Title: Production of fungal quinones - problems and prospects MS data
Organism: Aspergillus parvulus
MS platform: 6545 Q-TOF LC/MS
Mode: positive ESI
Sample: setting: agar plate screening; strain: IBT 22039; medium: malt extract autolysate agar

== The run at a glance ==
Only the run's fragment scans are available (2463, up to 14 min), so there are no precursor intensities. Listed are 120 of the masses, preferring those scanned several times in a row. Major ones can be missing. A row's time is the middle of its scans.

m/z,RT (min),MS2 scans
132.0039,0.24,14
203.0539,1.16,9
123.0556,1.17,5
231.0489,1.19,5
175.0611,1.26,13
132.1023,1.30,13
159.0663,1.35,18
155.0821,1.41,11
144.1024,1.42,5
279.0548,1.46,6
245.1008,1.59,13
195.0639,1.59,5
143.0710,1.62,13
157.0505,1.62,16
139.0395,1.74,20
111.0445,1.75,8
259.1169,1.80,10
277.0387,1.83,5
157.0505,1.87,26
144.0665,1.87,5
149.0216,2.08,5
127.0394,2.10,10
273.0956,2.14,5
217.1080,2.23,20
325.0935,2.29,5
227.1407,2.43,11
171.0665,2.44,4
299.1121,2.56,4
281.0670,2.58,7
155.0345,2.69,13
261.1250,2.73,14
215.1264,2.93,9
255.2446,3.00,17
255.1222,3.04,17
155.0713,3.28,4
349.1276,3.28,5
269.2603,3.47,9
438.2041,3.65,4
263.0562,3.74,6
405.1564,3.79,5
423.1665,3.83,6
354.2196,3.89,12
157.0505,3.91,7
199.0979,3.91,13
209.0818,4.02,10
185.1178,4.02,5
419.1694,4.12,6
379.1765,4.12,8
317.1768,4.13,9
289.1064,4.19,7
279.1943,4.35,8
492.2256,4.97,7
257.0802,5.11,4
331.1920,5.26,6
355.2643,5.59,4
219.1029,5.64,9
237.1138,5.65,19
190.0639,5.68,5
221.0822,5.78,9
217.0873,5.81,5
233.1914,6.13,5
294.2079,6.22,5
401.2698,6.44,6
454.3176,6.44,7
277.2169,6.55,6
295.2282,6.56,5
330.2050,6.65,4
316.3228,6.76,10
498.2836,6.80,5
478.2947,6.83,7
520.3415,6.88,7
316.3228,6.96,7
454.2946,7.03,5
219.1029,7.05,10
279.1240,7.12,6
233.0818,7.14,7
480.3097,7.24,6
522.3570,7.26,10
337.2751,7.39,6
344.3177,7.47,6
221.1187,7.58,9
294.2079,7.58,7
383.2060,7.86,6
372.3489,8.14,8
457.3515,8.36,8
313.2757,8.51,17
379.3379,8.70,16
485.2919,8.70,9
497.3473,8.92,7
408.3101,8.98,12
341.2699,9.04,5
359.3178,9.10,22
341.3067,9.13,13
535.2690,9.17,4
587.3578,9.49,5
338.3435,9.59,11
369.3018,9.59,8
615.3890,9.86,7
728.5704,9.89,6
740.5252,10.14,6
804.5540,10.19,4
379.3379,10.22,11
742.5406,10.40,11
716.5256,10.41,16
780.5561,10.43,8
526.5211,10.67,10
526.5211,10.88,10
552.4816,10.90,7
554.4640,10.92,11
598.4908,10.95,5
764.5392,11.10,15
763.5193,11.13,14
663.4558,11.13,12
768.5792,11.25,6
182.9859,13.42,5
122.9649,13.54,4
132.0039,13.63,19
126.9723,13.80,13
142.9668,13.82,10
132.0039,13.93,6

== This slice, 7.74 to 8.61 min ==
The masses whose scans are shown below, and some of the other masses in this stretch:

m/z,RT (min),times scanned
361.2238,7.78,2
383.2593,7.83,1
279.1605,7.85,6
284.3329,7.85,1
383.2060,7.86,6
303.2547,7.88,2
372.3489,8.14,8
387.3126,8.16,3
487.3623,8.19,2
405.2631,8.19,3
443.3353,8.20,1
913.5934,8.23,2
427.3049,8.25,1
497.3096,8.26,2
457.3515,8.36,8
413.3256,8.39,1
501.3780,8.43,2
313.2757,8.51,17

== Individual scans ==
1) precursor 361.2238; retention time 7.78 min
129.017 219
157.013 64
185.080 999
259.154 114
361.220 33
[M+H]+, C18H32O7, CCCCOC(=O)CC(O)(CC(=O)OCCCC)C(=O)OCCCC, Tributyl citrate [level 2].
Fragment ions:
  m/z 361.220 precursor
  m/z 185.080 C9H13O4+
  m/z 157.013 C6H5O5+
  m/z 129.017 C5H5O4+

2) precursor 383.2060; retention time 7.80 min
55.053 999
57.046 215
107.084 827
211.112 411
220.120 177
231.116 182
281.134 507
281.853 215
Appears at about the same time as scan 1, and the two masses fit one molecule, C18H32O7, as [M+H]+ there and [M+Na]+ here. So this ion is probably C18H32NaO7+.

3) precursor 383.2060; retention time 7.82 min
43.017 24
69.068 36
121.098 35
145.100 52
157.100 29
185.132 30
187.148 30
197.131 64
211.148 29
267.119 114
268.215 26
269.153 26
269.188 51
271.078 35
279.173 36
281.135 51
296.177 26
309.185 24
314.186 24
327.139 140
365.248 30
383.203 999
Appears at about the same time as scan 1, and the two masses fit one molecule, C18H32O7, as [M+H]+ there and [M+Na]+ here. Tentatively Tributyl citrate, CCCCOC(=O)CC(O)(CC(=O)OCCCC)C(=O)OCCCC (C18H32O7, [M+Na]+). (p = 0.58).
Structure candidates for C18H32O7 [M+Na]+, most likely first:
  Tributyl citrate, CCCCOC(=O)CC(O)(CC(=O)OCCCC)C(=O)OCCCC: 0.58
  other: 0.42
Fragment ions:
  m/z 383.203 precursor
  m/z 327.139 C14H24NaO7+
  m/z 281.135 C13H22NaO5+
  m/z 271.078 C10H16NaO7+
  m/z 267.119 C12H20NaO5+
  m/z 211.148 C16H19+
  m/z 197.131 C15H17+
  m/z 187.148 C14H19+
  m/z 185.132 C14H17+
  m/z 157.100 C12H13+
  m/z 145.100 C11H13+

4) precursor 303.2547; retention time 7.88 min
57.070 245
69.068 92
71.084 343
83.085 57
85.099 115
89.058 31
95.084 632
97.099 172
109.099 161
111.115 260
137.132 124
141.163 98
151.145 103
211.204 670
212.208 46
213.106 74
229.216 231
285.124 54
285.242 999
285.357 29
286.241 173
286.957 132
A weak lead: MG 14:0, C17H34O4, [M+H]+. (p = 0.51).
Fragment ions:
  m/z 285.242 C17H33O3+
  m/z 211.204 C14H27O+
  m/z 141.163 C10H21+
  m/z 137.132 C10H17+
  m/z 95.084 C7H11+
  m/z 83.085 C6H11+
  m/z 71.084 C5H11+
  m/z 57.070 C4H9+

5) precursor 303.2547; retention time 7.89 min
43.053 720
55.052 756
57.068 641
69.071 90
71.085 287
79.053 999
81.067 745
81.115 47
Best ion formula, uncertain: C17H35O4+. Much of the strong signal is not assigned to this ion.

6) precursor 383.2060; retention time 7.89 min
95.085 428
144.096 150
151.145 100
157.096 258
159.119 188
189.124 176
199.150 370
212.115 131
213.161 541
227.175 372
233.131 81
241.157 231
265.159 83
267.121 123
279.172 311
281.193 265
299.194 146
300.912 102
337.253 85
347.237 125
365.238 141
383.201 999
Comes out with scan 1, and together they fit one molecule, C18H32O7, as [M+H]+ there and [M+Na]+ here. So this ion is probably C18H32NaO7+.

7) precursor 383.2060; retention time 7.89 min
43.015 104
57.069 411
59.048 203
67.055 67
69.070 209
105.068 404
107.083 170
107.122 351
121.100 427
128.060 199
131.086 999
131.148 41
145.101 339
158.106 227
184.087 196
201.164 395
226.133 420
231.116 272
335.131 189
Elutes with scan 1, and the two masses fit one molecule, C18H32O7, as [M+H]+ there and [M+Na]+ here. Without that clue: Best ion formula, uncertain: C24H31O2S+. (p = 0.51).
Structure candidates for C24H30O2S [M+H]+, most likely first:
  CC1(C)CCC(C)(C)c2cc(CSc3ccc(CCC(=O)O)cc3)ccc21: 0.34
  CC12CCC3C(CC=C4CC(O)CCC43C)C1CC(=Cc1cccs1)C2=O: 0.09
  other: 0.57
Fragment ions:
  m/z 231.116 C18H15+
  m/z 226.133 C16H18O+•
  m/z 184.087 C13H12O+•
  m/z 145.101 C11H13+
  m/z 121.100 C9H13+
  m/z 105.068 C8H9+
  m/z 69.070 C5H9+
  m/z 67.055 C5H7+
  m/z 59.048 C3H7O+
  m/z 57.069 C4H9+

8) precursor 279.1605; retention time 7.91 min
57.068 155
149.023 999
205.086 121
[M+H]+ of C16H22O4; probably Dibutyl phthalate, CCCCOC(=O)c1ccccc1C(=O)OCCCC or a near isomer. (p = 0.80).
Fragment ions:
  m/z 149.023 C8H5O3+

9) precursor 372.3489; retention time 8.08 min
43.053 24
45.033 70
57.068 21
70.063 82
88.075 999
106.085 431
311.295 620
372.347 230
Likely formula C22H45NO3 ([M+H]+, ion C22H46NO3+). (p = 0.99).
Structure candidates for C22H45NO3 [M+H]+, most likely first:
  N,N-bis(2-hydroxyethyl)octadecanamide, CCCCCCCCCCCCCCCCCC(=O)N(CCO)CCO: 0.28
  2-(2-hydroxyethylamino)ethyl octadecanoate, CCCCCCCCCCCCCCCCCC(=O)OCCNCCO: 0.24
  other: 0.48
Fragment ions:
  m/z 372.347 precursor
  m/z 106.085 C4H12NO2+
  m/z 88.075 C4H10NO+
  m/z 45.033 C2H5O+

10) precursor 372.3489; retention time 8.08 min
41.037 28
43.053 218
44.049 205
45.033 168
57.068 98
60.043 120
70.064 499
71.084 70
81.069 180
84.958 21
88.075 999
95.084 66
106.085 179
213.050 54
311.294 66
Likely formula C22H45NO3 ([M+H]+, ion C22H46NO3+). (p = 0.86).
Fragment ions:
  m/z 311.294 C20H39O2+
  m/z 106.085 C4H12NO2+
  m/z 95.084 C7H11+
  m/z 88.075 C4H10NO+
  m/z 81.069 C6H9+
  m/z 71.084 C5H11+
  m/z 70.064 C4H8N+
  m/z 60.043 C2H6NO+
  m/z 45.033 C2H5O+
  m/z 44.049 C2H6N+
  m/z 43.053 C3H7+

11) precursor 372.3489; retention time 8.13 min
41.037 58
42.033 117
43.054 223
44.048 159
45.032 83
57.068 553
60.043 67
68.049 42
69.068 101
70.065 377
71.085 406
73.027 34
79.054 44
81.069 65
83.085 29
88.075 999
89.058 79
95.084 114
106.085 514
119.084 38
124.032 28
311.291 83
Likely formula C22H45NO3 ([M+H]+, ion C22H46NO3+). (p = 0.99).
Structure candidates for C22H45NO3 [M+H]+, most likely first:
  N,N-bis(2-hydroxyethyl)octadecanamide, CCCCCCCCCCCCCCCCCC(=O)N(CCO)CCO: 0.24
  other: 0.76
Fragment ions:
  m/z 311.291 C20H39O2+
  m/z 106.085 C4H12NO2+
  m/z 88.075 C4H10NO+
  m/z 81.069 C6H9+
  m/z 79.054 C6H7+
  m/z 71.085 C5H11+
  m/z 70.065 C4H8N+
  m/z 68.049 C4H6N+
  m/z 44.048 C2H6N+
  m/z 43.054 C3H7+
  m/z 42.033 C2H4N+

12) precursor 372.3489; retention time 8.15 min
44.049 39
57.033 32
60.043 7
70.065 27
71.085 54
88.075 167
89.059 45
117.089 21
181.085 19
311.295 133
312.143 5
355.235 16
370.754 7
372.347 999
By mass alone: 89.059 C4H9O2+, 88.075 C4H10NO+, 71.085 C5H11+, 70.065 C4H8N+, 57.033 C3H5O+, 44.049 C2H6N+. Often a marker: 89.059 (polyethylene glycol unit), 70.065 (proline immonium); isomers are possible. No confident formula. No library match.

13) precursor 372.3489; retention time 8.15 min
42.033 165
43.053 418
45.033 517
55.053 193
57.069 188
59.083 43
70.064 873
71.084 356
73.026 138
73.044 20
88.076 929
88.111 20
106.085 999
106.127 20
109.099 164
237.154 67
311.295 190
Likely formula C22H45NO3 ([M+H]+, ion C22H46NO3+). (p = 0.97).
Structure candidates for C22H45NO3 [M+H]+, most likely first:
  N,N-bis(2-hydroxyethyl)octadecanamide, CCCCCCCCCCCCCCCCCC(=O)N(CCO)CCO: 0.24
  other: 0.76
Fragment ions:
  m/z 106.085 C4H12NO2+
  m/z 88.076 C4H10NO+
  m/z 71.084 C5H11+
  m/z 70.064 C4H8N+
  m/z 57.069 C4H9+
  m/z 55.053 C4H7+
  m/z 45.033 C2H5O+
  m/z 43.053 C3H7+
  m/z 42.033 C2H4N+

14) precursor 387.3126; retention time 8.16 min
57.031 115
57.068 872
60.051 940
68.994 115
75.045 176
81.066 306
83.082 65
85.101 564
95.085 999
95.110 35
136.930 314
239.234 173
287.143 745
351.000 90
Best ion formula, uncertain: C22H43O5+.

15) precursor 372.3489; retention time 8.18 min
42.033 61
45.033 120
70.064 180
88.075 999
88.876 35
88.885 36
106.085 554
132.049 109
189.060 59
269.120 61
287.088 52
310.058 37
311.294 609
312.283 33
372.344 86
Likely formula C22H45NO3 ([M+H]+, ion C22H46NO3+). (p = 0.96).
Structure candidates for C22H45NO3 [M+H]+, most likely first:
  N,N-bis(2-hydroxyethyl)octadecanamide, CCCCCCCCCCCCCCCCCC(=O)N(CCO)CCO: 0.28
  2-(2-hydroxyethylamino)ethyl octadecanoate, CCCCCCCCCCCCCCCCCC(=O)OCCNCCO: 0.24
  other: 0.48
Fragment ions:
  m/z 372.344 precursor
  m/z 311.294 C20H39O2+
  m/z 106.085 C4H12NO2+
  m/z 88.075 C4H10NO+
  m/z 70.064 C4H8N+
  m/z 45.033 C2H5O+

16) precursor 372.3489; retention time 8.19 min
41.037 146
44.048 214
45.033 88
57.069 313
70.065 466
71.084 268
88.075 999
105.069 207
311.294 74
Likely formula C22H45NO3 ([M+H]+, ion C22H46NO3+). (p = 0.97).
Structure candidates for C22H45NO3 [M+H]+, most likely first:
  N,N-bis(2-hydroxyethyl)octadecanamide, CCCCCCCCCCCCCCCCCC(=O)N(CCO)CCO: 0.24
  other: 0.76
Fragment ions:
  m/z 105.069 C8H9+
  m/z 88.075 C4H10NO+
  m/z 71.084 C5H11+
  m/z 70.065 C4H8N+
  m/z 57.069 C4H9+
  m/z 45.033 C2H5O+
  m/z 44.048 C2H6N+

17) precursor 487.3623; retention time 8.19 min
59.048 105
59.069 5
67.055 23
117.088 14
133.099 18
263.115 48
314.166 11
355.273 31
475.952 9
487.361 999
By mass alone: 67.055 C5H7+, 59.048 C3H7O+. No confident formula. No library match.

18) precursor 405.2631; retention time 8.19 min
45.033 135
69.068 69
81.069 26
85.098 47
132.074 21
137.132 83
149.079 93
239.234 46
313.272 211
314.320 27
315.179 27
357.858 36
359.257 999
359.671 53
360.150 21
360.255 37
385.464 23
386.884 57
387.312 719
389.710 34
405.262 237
By mass alone: 137.132 C10H17+, 45.033 C2H5O+. No confident formula. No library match.

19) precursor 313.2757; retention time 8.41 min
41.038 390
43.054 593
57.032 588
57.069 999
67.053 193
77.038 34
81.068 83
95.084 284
Ion formula C19H37O3+; adduct and structure open. (p = 0.99).
Fragment ions:
  m/z 95.084 C7H11+
  m/z 57.069 C4H9+
  m/z 57.032 C3H5O+
  m/z 43.054 C3H7+
  m/z 41.038 C3H5+

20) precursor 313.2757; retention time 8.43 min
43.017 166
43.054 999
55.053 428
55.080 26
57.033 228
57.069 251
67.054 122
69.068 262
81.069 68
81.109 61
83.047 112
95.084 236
Ion formula C19H37O3+; adduct and structure open. (p = 0.99).
Fragment ions:
  m/z 95.084 C7H11+
  m/z 81.069 C6H9+
  m/z 67.054 C5H7+
  m/z 57.069 C4H9+
  m/z 57.033 C3H5O+
  m/z 55.053 C4H7+
  m/z 43.054 C3H7+
  m/z 43.017 C2H3O+

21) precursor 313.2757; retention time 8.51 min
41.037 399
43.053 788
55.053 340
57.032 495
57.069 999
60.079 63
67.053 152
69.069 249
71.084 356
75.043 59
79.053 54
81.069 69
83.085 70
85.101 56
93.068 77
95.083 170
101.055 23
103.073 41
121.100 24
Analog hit: MG 18:1 | [M+H-H2O]+ | delta -26.0157 | -C2H2. 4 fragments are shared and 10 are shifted. Ion formula C19H37O3+. The scaffold is a hypothesis.
Fragment ions:
  m/z 121.100 C9H13+
  m/z 85.101 C6H13+
  m/z 83.085 C6H11+
  m/z 81.069 C6H9+
  m/z 79.053 C6H7+
  m/z 71.084 C5H11+
  m/z 69.069 C5H9+
  m/z 67.053 C5H7+
  m/z 57.069 C4H9+
  m/z 57.032 C3H5O+
  m/z 43.053 C3H7+
  m/z 41.037 C3H5+

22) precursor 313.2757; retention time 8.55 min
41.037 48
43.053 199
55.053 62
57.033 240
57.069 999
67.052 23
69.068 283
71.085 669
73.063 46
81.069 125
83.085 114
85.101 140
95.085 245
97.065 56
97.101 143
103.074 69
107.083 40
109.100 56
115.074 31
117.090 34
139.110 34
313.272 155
Ion formula C19H37O3+; adduct and structure open. (p = 1.00).
Fragment ions:
  m/z 313.272 precursor
  m/z 109.100 C8H13+
  m/z 103.074 C5H11O2+
  m/z 97.101 C7H13+
  m/z 97.065 C6H9O+
  m/z 95.085 C7H11+
  m/z 85.101 C6H13+
  m/z 83.085 C6H11+
  m/z 81.069 C6H9+
  m/z 71.085 C5H11+
  m/z 57.069 C4H9+
  m/z 57.033 C3H5O+
  m/z 55.053 C4H7+
  m/z 43.053 C3H7+

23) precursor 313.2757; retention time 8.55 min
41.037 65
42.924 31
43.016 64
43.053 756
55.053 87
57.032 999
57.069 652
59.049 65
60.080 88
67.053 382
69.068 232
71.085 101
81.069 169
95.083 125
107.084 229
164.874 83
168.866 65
Ion formula C19H37O3+; adduct and structure open. (p = 0.99).
Fragment ions:
  m/z 81.069 C6H9+
  m/z 71.085 C5H11+
  m/z 59.049 C3H7O+
  m/z 57.069 C4H9+
  m/z 57.032 C3H5O+
  m/z 55.053 C4H7+
  m/z 43.053 C3H7+
  m/z 41.037 C3H5+

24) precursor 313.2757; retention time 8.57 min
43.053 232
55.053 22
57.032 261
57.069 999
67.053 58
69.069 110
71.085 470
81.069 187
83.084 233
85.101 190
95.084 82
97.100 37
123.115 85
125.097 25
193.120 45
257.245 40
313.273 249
Ion formula C19H37O3+; adduct and structure open. (p = 1.00). Likely class: Glycerolipids.
Fragment ions:
  m/z 313.273 precursor
  m/z 257.245 C16H33O2+
  m/z 85.101 C6H13+
  m/z 81.069 C6H9+
  m/z 71.085 C5H11+
  m/z 69.069 C5H9+
  m/z 67.053 C5H7+
  m/z 57.069 C4H9+
  m/z 43.053 C3H7+

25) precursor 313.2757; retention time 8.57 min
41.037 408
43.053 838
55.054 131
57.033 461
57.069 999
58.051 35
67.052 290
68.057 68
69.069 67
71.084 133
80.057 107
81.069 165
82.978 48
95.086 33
Ion formula C19H37O3+; adduct and structure open. (p = 0.99).
Fragment ions:
  m/z 81.069 C6H9+
  m/z 71.084 C5H11+
  m/z 69.069 C5H9+
  m/z 57.069 C4H9+
  m/z 57.033 C3H5O+
  m/z 55.054 C4H7+
  m/z 43.053 C3H7+
  m/z 41.037 C3H5+

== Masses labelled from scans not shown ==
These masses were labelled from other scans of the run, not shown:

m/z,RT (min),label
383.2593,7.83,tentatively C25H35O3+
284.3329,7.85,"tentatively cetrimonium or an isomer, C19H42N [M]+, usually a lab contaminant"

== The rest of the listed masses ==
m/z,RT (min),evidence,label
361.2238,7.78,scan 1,"putatively Tributyl citrate, C18H32O7 [M+H]+, usually a lab contaminant"
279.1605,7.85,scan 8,"likely Dibutyl phthalate or an isomer, C16H22O4 [M+H]+, usually a lab contaminant"
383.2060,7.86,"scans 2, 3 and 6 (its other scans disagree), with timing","probably [M+Na]+ of the molecule that gives 361.2238 (putatively Tributyl citrate), usually a lab contaminant"
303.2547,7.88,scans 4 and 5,"tentatively MG 14:0, C17H34O4 [M+H]+"
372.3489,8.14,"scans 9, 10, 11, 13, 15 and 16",probably C22H45NO3 [M+H]+
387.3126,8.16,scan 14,tentatively C22H43O5+
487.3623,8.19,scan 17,not assigned
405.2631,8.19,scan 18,not assigned
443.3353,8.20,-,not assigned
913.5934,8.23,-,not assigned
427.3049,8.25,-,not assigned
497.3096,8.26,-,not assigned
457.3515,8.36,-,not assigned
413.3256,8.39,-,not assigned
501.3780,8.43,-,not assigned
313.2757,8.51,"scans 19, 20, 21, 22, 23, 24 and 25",C19H37O3+

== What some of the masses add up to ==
- At 7.78 min, 2 masses probably come from one molecule, putatively Tributyl citrate (C18H32O7), usually a lab contaminant: 361.2238 [M+H]+ and 383.2060 [M+Na]+.